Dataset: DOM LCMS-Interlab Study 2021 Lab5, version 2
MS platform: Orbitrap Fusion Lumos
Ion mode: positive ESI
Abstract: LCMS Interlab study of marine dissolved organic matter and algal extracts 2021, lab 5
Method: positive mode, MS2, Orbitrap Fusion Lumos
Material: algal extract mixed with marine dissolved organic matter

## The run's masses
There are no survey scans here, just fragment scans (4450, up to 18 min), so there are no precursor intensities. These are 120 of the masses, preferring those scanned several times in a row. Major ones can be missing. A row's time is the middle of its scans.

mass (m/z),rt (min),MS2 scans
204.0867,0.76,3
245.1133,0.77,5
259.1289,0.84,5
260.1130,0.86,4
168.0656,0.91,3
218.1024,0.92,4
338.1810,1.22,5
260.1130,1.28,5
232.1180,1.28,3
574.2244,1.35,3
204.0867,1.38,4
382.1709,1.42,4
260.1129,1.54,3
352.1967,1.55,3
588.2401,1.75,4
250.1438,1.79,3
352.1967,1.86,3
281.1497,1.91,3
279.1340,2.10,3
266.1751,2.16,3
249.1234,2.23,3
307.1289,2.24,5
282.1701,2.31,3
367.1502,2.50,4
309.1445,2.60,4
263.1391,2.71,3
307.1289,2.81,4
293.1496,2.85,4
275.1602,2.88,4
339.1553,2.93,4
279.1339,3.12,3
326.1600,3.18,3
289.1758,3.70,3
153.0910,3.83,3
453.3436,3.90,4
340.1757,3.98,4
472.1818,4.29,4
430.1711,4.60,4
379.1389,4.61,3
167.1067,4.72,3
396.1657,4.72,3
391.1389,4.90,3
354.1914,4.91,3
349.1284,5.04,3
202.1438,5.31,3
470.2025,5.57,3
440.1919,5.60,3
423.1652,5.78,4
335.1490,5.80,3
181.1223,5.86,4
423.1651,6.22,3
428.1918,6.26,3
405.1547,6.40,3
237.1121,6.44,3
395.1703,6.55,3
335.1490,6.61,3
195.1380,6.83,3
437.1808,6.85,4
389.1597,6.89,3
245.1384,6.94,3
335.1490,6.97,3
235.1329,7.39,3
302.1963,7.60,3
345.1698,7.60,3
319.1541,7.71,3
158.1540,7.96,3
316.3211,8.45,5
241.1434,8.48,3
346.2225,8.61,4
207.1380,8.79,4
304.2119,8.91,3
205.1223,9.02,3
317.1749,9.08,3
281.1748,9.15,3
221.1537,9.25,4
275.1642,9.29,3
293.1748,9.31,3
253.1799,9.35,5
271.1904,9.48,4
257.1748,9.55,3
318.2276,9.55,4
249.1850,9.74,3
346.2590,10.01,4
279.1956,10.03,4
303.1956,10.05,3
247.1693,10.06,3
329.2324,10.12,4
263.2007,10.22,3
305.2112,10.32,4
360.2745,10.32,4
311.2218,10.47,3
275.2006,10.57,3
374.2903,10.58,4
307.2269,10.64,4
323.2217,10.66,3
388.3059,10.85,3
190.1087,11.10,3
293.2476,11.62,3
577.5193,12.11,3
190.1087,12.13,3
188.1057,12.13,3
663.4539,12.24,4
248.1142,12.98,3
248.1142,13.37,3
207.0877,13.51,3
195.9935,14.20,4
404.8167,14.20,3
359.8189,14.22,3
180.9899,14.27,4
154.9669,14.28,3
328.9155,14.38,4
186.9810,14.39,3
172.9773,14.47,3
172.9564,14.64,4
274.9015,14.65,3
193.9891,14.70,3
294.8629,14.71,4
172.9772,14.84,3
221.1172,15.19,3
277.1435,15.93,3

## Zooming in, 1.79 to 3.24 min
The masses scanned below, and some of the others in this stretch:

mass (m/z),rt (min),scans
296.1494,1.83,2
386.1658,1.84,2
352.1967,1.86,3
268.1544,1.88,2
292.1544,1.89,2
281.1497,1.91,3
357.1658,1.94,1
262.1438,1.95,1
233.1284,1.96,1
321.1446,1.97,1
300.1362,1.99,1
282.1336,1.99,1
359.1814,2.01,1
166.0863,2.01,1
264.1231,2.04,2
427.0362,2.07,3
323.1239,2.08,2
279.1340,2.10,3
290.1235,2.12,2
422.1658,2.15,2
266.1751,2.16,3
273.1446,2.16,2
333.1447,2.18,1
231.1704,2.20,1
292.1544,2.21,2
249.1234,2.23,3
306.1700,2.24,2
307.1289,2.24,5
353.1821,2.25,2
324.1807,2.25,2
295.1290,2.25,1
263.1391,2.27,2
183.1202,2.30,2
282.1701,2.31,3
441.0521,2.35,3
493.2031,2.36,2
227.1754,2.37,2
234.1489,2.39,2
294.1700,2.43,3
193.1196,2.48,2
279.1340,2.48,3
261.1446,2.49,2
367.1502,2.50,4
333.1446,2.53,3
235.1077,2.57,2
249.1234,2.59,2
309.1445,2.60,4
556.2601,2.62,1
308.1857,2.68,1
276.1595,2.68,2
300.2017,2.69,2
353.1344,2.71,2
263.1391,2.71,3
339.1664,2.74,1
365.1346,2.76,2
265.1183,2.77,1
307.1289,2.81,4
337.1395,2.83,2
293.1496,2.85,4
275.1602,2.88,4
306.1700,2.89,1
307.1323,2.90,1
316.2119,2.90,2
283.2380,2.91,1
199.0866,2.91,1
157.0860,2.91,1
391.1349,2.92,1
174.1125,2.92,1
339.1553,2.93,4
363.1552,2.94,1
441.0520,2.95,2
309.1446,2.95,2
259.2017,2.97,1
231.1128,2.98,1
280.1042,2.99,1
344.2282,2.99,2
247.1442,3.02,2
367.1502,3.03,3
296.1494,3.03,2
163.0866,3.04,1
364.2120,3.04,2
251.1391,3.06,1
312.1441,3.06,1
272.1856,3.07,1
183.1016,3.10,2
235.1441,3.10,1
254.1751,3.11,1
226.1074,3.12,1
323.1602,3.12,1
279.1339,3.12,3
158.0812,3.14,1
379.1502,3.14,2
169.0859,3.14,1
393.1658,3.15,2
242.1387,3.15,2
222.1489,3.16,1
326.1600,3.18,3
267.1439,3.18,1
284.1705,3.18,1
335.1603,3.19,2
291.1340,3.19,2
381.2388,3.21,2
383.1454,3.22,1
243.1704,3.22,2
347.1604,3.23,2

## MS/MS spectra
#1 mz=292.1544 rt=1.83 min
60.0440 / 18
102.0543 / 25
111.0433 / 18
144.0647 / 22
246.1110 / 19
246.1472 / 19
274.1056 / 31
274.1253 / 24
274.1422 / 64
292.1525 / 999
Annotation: Assigned product ions: 274.1422 C16H20NO3+, 102.0543 C4H8NO2+. Ion formula C16H22NO4+; adduct and structure open. Estimated probability 0.97.

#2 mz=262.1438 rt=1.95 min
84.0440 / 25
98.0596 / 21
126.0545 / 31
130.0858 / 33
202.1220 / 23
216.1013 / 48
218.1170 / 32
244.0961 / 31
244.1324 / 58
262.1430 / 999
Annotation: Fragments: 244.1324 C15H18NO2+, 218.1170 C13H16NO2+, 216.1013 C13H14NO2+, 130.0858 C6H12NO2+. Ion formula C15H20NO3+; adduct and structure open. Estimated probability 0.99.

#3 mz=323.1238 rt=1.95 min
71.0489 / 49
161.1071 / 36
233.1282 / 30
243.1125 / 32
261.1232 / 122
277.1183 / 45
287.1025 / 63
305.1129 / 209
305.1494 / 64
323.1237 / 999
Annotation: Assigned ions: 305.1129 C15H17N2O5+, 287.1025 C15H15N2O4+, 261.1232 C14H17N2O3+. Ion formula C15H19N2O6+; adduct and structure open. Estimated probability 0.99.

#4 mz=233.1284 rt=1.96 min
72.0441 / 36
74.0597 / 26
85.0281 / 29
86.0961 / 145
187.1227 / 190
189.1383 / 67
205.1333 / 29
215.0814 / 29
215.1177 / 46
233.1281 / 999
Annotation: Assigned product ions: 189.1383 C12H17N2+, 187.1227 C12H15N2+, 86.0961 C5H12N+. Ion formula C13H17N2O2+; adduct and structure open. Estimated probability 0.99.

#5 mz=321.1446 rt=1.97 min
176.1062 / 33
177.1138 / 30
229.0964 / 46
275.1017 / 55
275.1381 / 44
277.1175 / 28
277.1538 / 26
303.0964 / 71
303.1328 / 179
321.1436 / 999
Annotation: Assigned product ions: 303.1328 C16H19N2O4+, 275.1381 C15H19N2O3+, 275.1017 C14H15N2O4+, 229.0964 C13H13N2O2+. Ion formula C16H21N2O5+; adduct and structure open. Estimated probability 0.97.

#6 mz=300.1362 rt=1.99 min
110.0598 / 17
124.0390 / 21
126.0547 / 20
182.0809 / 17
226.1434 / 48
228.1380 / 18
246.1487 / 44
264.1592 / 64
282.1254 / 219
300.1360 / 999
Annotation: Assigned ions: 282.1254 C15H21ClNO2+, 264.1592 C15H22NO3+, 246.1487 C15H20NO2+, 226.1434 C12H20NO3+. Ion formula C15H23ClNO3+; adduct and structure open. Estimated probability 0.91.

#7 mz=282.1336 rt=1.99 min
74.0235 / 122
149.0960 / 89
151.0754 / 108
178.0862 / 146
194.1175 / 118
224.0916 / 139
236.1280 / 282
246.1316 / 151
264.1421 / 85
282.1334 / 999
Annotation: Assigned ions: 236.1280 C13H18NO3+, 178.0862 C10H12NO2+. Ion C14H20NO5+, likely [M+H]+ of C14H19NO5; structure open. Estimated probability 0.93.
Candidates for C14H19NO5 [M+H]+, with the chance of each: CC(=O)C=CC=C(C)C1CNC(C(=O)O)C1CC(=O)O (in silico), p=22%; something else, p=78%

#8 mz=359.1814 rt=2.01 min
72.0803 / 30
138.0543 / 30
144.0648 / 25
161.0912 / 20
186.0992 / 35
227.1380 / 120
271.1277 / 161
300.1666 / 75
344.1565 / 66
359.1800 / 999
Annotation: Ion C16H27N2O7+, likely [M+H]+ of C16H26N2O7; structure open. Estimated probability 0.81.

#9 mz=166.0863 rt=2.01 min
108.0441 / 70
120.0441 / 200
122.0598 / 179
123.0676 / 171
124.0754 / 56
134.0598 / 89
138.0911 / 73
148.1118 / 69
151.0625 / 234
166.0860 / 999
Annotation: Fragment formulas: 138.0911 C8H12NO+, 134.0598 C8H8NO+, 122.0598 C7H8NO+, 120.0441 C7H6NO+. Ion formula C9H12NO2+; adduct and structure open. Estimated probability 1.00.

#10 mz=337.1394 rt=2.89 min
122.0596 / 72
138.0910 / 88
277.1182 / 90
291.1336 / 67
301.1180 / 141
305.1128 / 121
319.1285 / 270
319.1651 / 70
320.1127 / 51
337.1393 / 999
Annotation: Fragments: 319.1285 C16H19N2O5+, 305.1128 C15H17N2O5+, 301.1180 C16H17N2O4+. Best ion formula, uncertain: C16H21N2O6+. Estimated probability 0.81.

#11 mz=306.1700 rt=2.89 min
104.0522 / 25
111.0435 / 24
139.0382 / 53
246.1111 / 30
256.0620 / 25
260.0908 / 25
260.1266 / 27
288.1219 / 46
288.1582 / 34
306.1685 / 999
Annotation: Assigned product ions: 288.1582 C17H22NO3+, 139.0382 C7H7O3+. Ion formula C17H24NO4+; adduct and structure open. Estimated probability 0.97.

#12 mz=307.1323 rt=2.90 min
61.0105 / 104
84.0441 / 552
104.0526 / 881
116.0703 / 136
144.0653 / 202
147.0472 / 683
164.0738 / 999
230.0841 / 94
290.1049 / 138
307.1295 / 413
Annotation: Peaks explained: 164.0738 C6H14NO2S+, 104.0526 C4H10NS+. Ion formula C12H23N2O5S+; adduct and structure open. Estimated probability 1.00. Class: Carboxylic acids and derivatives.

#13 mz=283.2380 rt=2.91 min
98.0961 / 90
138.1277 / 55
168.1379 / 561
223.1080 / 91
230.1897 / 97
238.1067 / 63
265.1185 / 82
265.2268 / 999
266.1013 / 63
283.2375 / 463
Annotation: Ion formula C16H31N2O2+; adduct and structure open. Estimated probability 0.91.

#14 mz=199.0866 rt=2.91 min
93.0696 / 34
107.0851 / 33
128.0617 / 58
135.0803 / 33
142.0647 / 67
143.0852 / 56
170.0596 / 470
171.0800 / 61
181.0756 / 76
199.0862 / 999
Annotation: Fragment formulas: 181.0756 C12H9N2+, 170.0596 C11H8NO+, 143.0852 C11H11+, 142.0647 C10H8N+. Ion C12H11N2O+, likely [M+H]+ of C12H10N2O; structure open. Estimated probability 0.85.

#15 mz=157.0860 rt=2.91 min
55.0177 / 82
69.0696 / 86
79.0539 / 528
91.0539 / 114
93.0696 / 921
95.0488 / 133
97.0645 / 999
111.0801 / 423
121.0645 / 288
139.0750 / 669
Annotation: Assigned ions: 139.0750 C8H11O2+, 121.0645 C8H9O+, 111.0801 C7H11O+, 97.0645 C6H9O+, 93.0696 C7H9+, 79.0539 C6H7+. Ion formula C8H13O3+; adduct and structure open. Estimated probability 1.00.

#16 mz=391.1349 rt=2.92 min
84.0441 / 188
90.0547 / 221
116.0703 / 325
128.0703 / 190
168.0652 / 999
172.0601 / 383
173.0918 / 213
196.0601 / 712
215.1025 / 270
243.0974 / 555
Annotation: Fragment formulas: 243.0974 C10H15N2O5+, 215.1025 C9H15N2O4+, 196.0601 C9H10NO4+, 172.0601 C7H10NO4+, 168.0652 C8H10NO3+, 116.0703 C5H10NO2+. Best ion formula, uncertain: C15H23N2O10+. Estimated probability 0.73.

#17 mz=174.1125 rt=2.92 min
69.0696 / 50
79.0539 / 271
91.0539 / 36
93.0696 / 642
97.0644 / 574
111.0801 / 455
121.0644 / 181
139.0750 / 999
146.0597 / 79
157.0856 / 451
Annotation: Fragments: 157.0856 C8H13O3+, 139.0750 C8H11O2+, 111.0801 C7H11O+, 97.0644 C6H9O+, 93.0696 C7H9+, 79.0539 C6H7+. Ion C8H16NO3+, likely [M+NH4]+ of C8H12O3; structure open. Estimated probability 0.93.

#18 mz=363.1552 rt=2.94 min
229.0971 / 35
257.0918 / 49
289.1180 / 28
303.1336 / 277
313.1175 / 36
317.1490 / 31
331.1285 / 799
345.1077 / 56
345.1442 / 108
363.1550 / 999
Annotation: Assigned product ions: 331.1285 C17H19N2O5+, 303.1336 C16H19N2O4+. Ion C18H23N2O6+, likely [M+H]+ of C18H22N2O6; structure open. Estimated probability 0.94.

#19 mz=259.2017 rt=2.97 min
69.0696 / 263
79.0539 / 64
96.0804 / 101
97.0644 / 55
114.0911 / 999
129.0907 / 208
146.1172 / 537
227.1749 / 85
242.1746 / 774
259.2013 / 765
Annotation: Fragment formulas: 242.1746 C13H24NO3+, 114.0911 C6H12NO+. Ion C13H27N2O3+, likely [M+H]+ of C13H26N2O3; structure open. Estimated probability 0.99. Class: Fatty Acyls.
Candidates for C13H26N2O3 [M+H]+, with the chance of each: methyl 6-(6-aminohexanoylamino)hexanoate, COC(=O)CCCCCNC(=O)CCCCCN (in silico), p=14%; something else, p=86%

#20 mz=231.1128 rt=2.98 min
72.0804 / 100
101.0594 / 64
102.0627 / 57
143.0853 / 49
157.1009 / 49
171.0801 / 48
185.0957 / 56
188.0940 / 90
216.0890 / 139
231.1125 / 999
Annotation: Assigned ions: 157.1009 C12H13+, 143.0853 C11H11+, 101.0594 C5H9O2+, 72.0804 C4H10N+. Ion formula C13H15N2O2+; adduct and structure open. Estimated probability 1.00.

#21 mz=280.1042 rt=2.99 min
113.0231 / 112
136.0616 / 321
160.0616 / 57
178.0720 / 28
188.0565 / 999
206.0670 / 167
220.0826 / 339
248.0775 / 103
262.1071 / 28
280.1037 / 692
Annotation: Fragment formulas: 220.0826 C9H10N5O2+, 188.0565 C8H6N5O+, 136.0616 C5H6N5+. Ion C11H14N5O4+, likely [M+H]+ of C11H13N5O4; structure open. Estimated probability 0.97. Class: Carboxylic acids and derivatives.
Candidates for C11H13N5O4 [M+H]+, with the chance of each: COC(=O)CC(Nc1ncnc2nc[nH]c12)C(=O)OC (in silico), p=17%; something else, p=83%

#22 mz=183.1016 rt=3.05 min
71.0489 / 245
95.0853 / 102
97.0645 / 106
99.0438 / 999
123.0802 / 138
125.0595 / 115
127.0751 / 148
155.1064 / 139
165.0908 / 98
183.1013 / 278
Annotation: Fragment formulas: 99.0438 C5H7O2+, 71.0489 C4H7O+. Ion formula C10H15O3+; adduct and structure open. Estimated probability 1.00.

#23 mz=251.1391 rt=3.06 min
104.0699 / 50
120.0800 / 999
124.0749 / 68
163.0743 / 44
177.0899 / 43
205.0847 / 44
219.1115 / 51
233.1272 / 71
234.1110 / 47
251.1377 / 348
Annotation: Assigned product ions: 234.1110 C13H16NO3+, 233.1272 C13H17N2O2+, 219.1115 C12H15N2O2+, 124.0749 C7H10NO+, 120.0800 C8H10N+, 104.0699 C4H10NO2+. Ion C13H19N2O3+, likely [M+H]+ of C13H18N2O3; structure open. Estimated probability 0.92. Class: Carboxylic acids and derivatives.
Candidates for C13H18N2O3 [M+H]+, with the chance of each: COC(=O)C(C)NC(=O)C(N)Cc1ccccc1, p=13%; something else, p=87%

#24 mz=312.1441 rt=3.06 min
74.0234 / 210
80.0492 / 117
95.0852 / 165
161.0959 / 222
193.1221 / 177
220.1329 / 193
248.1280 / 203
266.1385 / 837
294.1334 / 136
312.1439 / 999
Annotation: The precursor loses CH2O2 (formic acid (or H2O + CO)) to 266.1385. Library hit: 3-Pyrrolidineacetic acid, 2-carboxy-4-[(1Z,3E,5R)-5-carboxy-1-methyl-1,3-hexadien-1-yl]-, (2S,3S,4S)-; C15H21NO6; [M+H]+; N1CC(C(C)=CC=CC(C)C(=O)O)C(CC(=O)O)C1C(=O)O. Isomers are not excluded. Class: Organic acids and derivatives > Carboxylic acids and derivatives.

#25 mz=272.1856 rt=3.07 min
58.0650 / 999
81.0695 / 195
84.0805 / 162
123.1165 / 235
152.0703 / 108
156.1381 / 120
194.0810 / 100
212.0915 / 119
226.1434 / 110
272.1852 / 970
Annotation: Assigned ions: 123.1165 C9H15+, 81.0695 C6H9+, 58.0650 C3H8N+. Ion C14H26NO4+, likely [M+H]+ of C14H25NO4; structure open. Estimated probability 0.92.
Candidates for C14H25NO4 [M+H]+, with the chance of each: CC1(C)CC(OC(=O)CCCC(=O)O)CC(C)(C)N1, p=19%; COC(=O)CCC(=O)OC1CC(C)(C)NC(C)(C)C1, p=7%; something else, p=74%

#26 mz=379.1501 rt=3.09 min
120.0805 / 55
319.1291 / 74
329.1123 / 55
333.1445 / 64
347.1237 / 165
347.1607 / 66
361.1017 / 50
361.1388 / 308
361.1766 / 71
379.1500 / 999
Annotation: Assigned ions: 361.1388 C18H21N2O6+, 347.1237 C17H19N2O6+, 319.1291 C16H19N2O5+. Ion formula C18H23N2O7+; adduct and structure open. Estimated probability 0.98.

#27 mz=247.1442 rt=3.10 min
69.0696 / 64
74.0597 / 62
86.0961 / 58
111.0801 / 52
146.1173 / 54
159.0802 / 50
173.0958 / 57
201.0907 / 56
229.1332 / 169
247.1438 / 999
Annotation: Assigned product ions: 229.1332 C14H17N2O+, 69.0696 C5H9+. Best ion formula, uncertain: C14H19N2O2+. Estimated probability 0.77.

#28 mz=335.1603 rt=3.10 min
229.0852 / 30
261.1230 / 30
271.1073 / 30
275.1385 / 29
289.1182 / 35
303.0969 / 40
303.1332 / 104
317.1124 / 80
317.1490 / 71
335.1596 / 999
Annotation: Fragments: 317.1490 C17H21N2O4+, 303.1332 C16H19N2O4+. Ion formula C17H23N2O5+; adduct and structure open. Estimated probability 0.97.

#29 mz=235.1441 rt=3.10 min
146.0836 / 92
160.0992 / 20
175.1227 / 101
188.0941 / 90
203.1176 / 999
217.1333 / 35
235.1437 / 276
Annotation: Fragments: 203.1176 C12H15N2O+, 175.1227 C11H15N2+. Ion formula C13H19N2O2+; adduct and structure open. Estimated probability 1.00.

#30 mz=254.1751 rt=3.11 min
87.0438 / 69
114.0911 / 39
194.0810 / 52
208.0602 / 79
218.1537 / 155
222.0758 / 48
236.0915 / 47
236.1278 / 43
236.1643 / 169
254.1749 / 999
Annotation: Fragments: 236.1643 C14H22NO2+, 218.1537 C14H20NO+. Ion formula C14H24NO3+; adduct and structure open. Estimated probability 0.99.

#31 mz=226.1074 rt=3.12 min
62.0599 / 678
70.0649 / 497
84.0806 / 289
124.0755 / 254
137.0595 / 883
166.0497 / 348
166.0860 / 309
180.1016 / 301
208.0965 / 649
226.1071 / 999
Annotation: Peaks explained: 208.0965 C11H14NO3+, 137.0595 C8H9O2+, 70.0649 C4H8N+, 62.0599 C2H8NO+. Ion C11H16NO4+, likely [M+H]+ of C11H15NO4; structure open. Estimated probability 0.97.

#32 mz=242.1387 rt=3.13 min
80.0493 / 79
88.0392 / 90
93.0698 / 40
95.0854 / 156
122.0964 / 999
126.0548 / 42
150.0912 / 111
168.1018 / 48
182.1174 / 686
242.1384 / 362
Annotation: Assigned product ions: 182.1174 C10H16NO2+, 122.0964 C8H12N+. Ion formula C12H20NO4+; adduct and structure open. Estimated probability 1.00. Class: Carboxylic acids and derivatives.

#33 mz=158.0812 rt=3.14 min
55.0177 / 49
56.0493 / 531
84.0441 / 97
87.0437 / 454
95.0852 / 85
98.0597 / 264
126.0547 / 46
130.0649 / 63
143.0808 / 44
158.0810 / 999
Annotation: Assigned ions: 98.0597 C5H8NO+, 87.0437 C4H7O2+, 56.0493 C3H6N+. Ion formula C7H12NO3+; adduct and structure open. Possibly formed in the source. Estimated probability 0.99.

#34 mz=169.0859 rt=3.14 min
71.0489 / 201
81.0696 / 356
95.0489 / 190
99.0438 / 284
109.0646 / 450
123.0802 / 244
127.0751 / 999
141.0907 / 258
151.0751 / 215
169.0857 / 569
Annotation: Assigned ions: 141.0907 C8H13O2+, 127.0751 C7H11O2+, 123.0802 C8H11O+, 109.0646 C7H9O+, 99.0438 C5H7O2+, 81.0696 C6H9+. Ion C9H13O3+, likely [M+H]+ of C9H12O3; structure open. Estimated probability 0.89.
Candidates for C9H12O3 [M+H]+, with the chance of each: 3-methyl-4,7-dioxooct-2-enal, CC(=O)CCC(=O)C(C)=CC=O, p=6%; 3-acetyl-4-methylhex-3-ene-2,5-dione, CC(=O)C(C)=C(C(C)=O)C(C)=O, p=5%; 4-acetylhept-3-ene-2,6-dione, CC(=O)C=C(CC(C)=O)C(C)=O, p=4%; CC(=O)C1=C(C)OC2OCCC12, p=4%; something else, p=81%

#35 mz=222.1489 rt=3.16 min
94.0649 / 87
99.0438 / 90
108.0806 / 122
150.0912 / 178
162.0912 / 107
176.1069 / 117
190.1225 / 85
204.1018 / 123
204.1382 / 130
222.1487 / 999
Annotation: Ion formula C13H20NO2+; adduct and structure open. Estimated probability 1.00.

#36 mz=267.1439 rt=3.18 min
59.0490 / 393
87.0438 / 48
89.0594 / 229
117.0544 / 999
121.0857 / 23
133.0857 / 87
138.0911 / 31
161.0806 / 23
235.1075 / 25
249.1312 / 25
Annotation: Fragments: 117.0544 C5H9O3+, 89.0594 C4H9O2+, 59.0490 C3H7O+. Ion C11H23O7+, likely [M+H]+ of C11H22O7; structure open. Estimated probability 0.96.
Candidates for C11H22O7 [M+H]+, with the chance of each: COC(=O)COCCOCCOCCOCCO, p=22%; something else, p=78%

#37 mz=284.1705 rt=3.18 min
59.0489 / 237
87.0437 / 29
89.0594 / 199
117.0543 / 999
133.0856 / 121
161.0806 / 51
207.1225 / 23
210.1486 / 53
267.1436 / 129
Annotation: Appears at about the same time as scan 36, and together they fit one molecule, C11H22O7, as [M+H]+ there and [M+NH4]+ here. Losses from the precursor: NH3 to 267.1436. Assigned ions: 117.0543 C5H9O3+, 89.0594 C4H9O2+, 59.0489 C3H7O+. Tentatively COC(=O)COCCOCCOCCOCCO (C11H22O7, [M+NH4]+). Estimated probability 0.68. Class: Carboxylic acids and derivatives.
Candidates for C11H22O7 [M+NH4]+, with the chance of each: COC(=O)COCCOCCOCCOCCO, p=68%; something else, p=32%

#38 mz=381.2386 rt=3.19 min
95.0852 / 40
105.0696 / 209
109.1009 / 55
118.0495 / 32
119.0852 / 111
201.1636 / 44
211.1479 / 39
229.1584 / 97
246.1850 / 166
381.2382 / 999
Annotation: Best ion formula, uncertain: C20H33N2O5+. Another ion of the same compound would help confirm this. Estimated probability 0.76.

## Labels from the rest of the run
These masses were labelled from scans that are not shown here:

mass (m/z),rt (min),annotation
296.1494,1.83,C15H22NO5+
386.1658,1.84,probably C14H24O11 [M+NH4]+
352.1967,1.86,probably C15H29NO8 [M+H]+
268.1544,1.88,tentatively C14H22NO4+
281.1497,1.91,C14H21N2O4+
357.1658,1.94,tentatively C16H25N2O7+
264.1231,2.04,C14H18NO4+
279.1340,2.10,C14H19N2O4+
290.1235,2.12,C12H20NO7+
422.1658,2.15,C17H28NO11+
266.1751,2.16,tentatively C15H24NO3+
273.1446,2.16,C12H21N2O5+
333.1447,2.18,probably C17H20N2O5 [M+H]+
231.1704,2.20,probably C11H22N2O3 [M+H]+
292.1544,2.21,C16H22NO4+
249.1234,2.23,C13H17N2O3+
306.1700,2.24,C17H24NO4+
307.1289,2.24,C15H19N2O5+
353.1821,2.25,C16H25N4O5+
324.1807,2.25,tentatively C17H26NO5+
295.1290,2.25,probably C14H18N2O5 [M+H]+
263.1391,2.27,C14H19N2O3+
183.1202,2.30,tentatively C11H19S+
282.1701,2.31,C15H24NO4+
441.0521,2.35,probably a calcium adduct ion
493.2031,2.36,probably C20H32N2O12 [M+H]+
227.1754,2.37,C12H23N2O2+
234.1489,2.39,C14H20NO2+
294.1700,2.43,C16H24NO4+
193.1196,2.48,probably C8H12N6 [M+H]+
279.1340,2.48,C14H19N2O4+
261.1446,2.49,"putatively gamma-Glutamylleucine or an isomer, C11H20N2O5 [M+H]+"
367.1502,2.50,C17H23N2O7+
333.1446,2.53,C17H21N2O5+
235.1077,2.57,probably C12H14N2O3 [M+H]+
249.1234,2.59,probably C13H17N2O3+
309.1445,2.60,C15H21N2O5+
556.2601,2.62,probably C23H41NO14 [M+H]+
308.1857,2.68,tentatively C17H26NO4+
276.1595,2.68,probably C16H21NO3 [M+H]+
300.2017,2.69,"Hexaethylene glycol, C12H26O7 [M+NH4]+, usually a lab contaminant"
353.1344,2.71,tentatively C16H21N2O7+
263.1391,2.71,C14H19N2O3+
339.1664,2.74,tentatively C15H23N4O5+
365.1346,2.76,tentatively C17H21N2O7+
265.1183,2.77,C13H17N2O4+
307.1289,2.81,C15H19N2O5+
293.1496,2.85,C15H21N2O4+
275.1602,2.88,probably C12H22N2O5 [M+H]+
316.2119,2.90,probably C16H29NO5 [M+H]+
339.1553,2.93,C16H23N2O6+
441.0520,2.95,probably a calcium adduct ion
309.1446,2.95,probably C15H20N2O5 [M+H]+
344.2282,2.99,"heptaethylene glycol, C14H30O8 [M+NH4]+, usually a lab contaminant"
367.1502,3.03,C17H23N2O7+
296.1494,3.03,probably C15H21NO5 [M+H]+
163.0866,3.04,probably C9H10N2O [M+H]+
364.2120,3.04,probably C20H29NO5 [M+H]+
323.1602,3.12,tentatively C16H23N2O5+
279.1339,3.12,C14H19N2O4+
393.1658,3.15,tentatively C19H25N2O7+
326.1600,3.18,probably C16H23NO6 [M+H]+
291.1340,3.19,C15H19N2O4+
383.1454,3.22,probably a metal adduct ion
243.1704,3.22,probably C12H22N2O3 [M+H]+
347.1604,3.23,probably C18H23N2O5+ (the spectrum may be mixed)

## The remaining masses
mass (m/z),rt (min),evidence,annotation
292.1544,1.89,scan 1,C16H22NO4+
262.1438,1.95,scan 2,C15H20NO3+
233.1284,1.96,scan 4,C13H17N2O2+
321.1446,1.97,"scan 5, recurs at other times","C16H21N2O5+ (perhaps background, or a peak's tail)"
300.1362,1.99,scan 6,C15H23ClNO3+
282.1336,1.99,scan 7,probably C14H19NO5 [M+H]+
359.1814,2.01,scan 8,probably C16H26N2O7 [M+H]+
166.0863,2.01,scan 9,C9H12NO2+
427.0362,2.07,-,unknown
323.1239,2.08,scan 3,C15H19N2O6+
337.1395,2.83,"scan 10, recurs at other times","tentatively C16H21N2O6+ (perhaps background, or a peak's tail)"
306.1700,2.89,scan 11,C17H24NO4+
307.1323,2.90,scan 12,C12H23N2O5S+
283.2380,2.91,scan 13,C16H31N2O2+
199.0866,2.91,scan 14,probably C12H10N2O [M+H]+
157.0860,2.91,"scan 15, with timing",probably [M+H]+ of the molecule that gives 174.1125 (C8H12O3)
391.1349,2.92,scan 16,tentatively C15H23N2O10+
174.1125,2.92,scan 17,probably C8H12O3 [M+NH4]+
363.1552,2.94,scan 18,probably C18H22N2O6 [M+H]+
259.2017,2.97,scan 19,probably C13H26N2O3 [M+H]+
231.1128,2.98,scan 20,C13H15N2O2+
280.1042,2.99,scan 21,probably C11H13N5O4 [M+H]+
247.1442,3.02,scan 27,tentatively C14H19N2O2+
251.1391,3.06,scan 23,probably C13H18N2O3 [M+H]+
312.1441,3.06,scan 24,"putatively 3-Pyrrolidineacetic acid, 2-carboxy-4-[(1Z,3E,5R)-5-carboxy-1-methyl-1,3-hexadien-1-yl]-, (2S,3S,4S)-, C15H21NO6 [M+H]+"
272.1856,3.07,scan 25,probably C14H25NO4 [M+H]+
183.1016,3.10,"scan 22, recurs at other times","C10H15O3+ (perhaps background, or a peak's tail)"
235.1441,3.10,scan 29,C13H19N2O2+
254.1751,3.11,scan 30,C14H24NO3+
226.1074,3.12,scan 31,probably C11H15NO4 [M+H]+
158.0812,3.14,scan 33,C7H12NO3+
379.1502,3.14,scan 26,C18H23N2O7+
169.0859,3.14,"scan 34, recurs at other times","probably C9H12O3 [M+H]+ (perhaps background, or a peak's tail)"
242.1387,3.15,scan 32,C12H20NO4+
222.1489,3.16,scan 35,C13H20NO2+
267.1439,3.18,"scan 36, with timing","probably [M+H]+ of the molecule that gives 284.1705 (tentatively COC(=O)COCCOCCOCCOCCO), usually a lab contaminant"
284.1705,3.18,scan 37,"tentatively COC(=O)COCCOCCOCCOCCO, C11H22O7 [M+NH4]+, usually a lab contaminant"
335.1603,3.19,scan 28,C17H23N2O5+
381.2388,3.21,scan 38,tentatively C20H33N2O5+

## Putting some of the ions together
- At 2.92 min, 2 masses probably come from one molecule, C8H12O3: 174.1125 [M+NH4]+ and 157.0860 [M+H]+.
- At 3.18 min, 2 masses probably come from one molecule, tentatively COC(=O)COCCOCCOCCOCCO (C11H22O7), usually a lab contaminant: 284.1705 [M+NH4]+ and 267.1439 [M+H]+.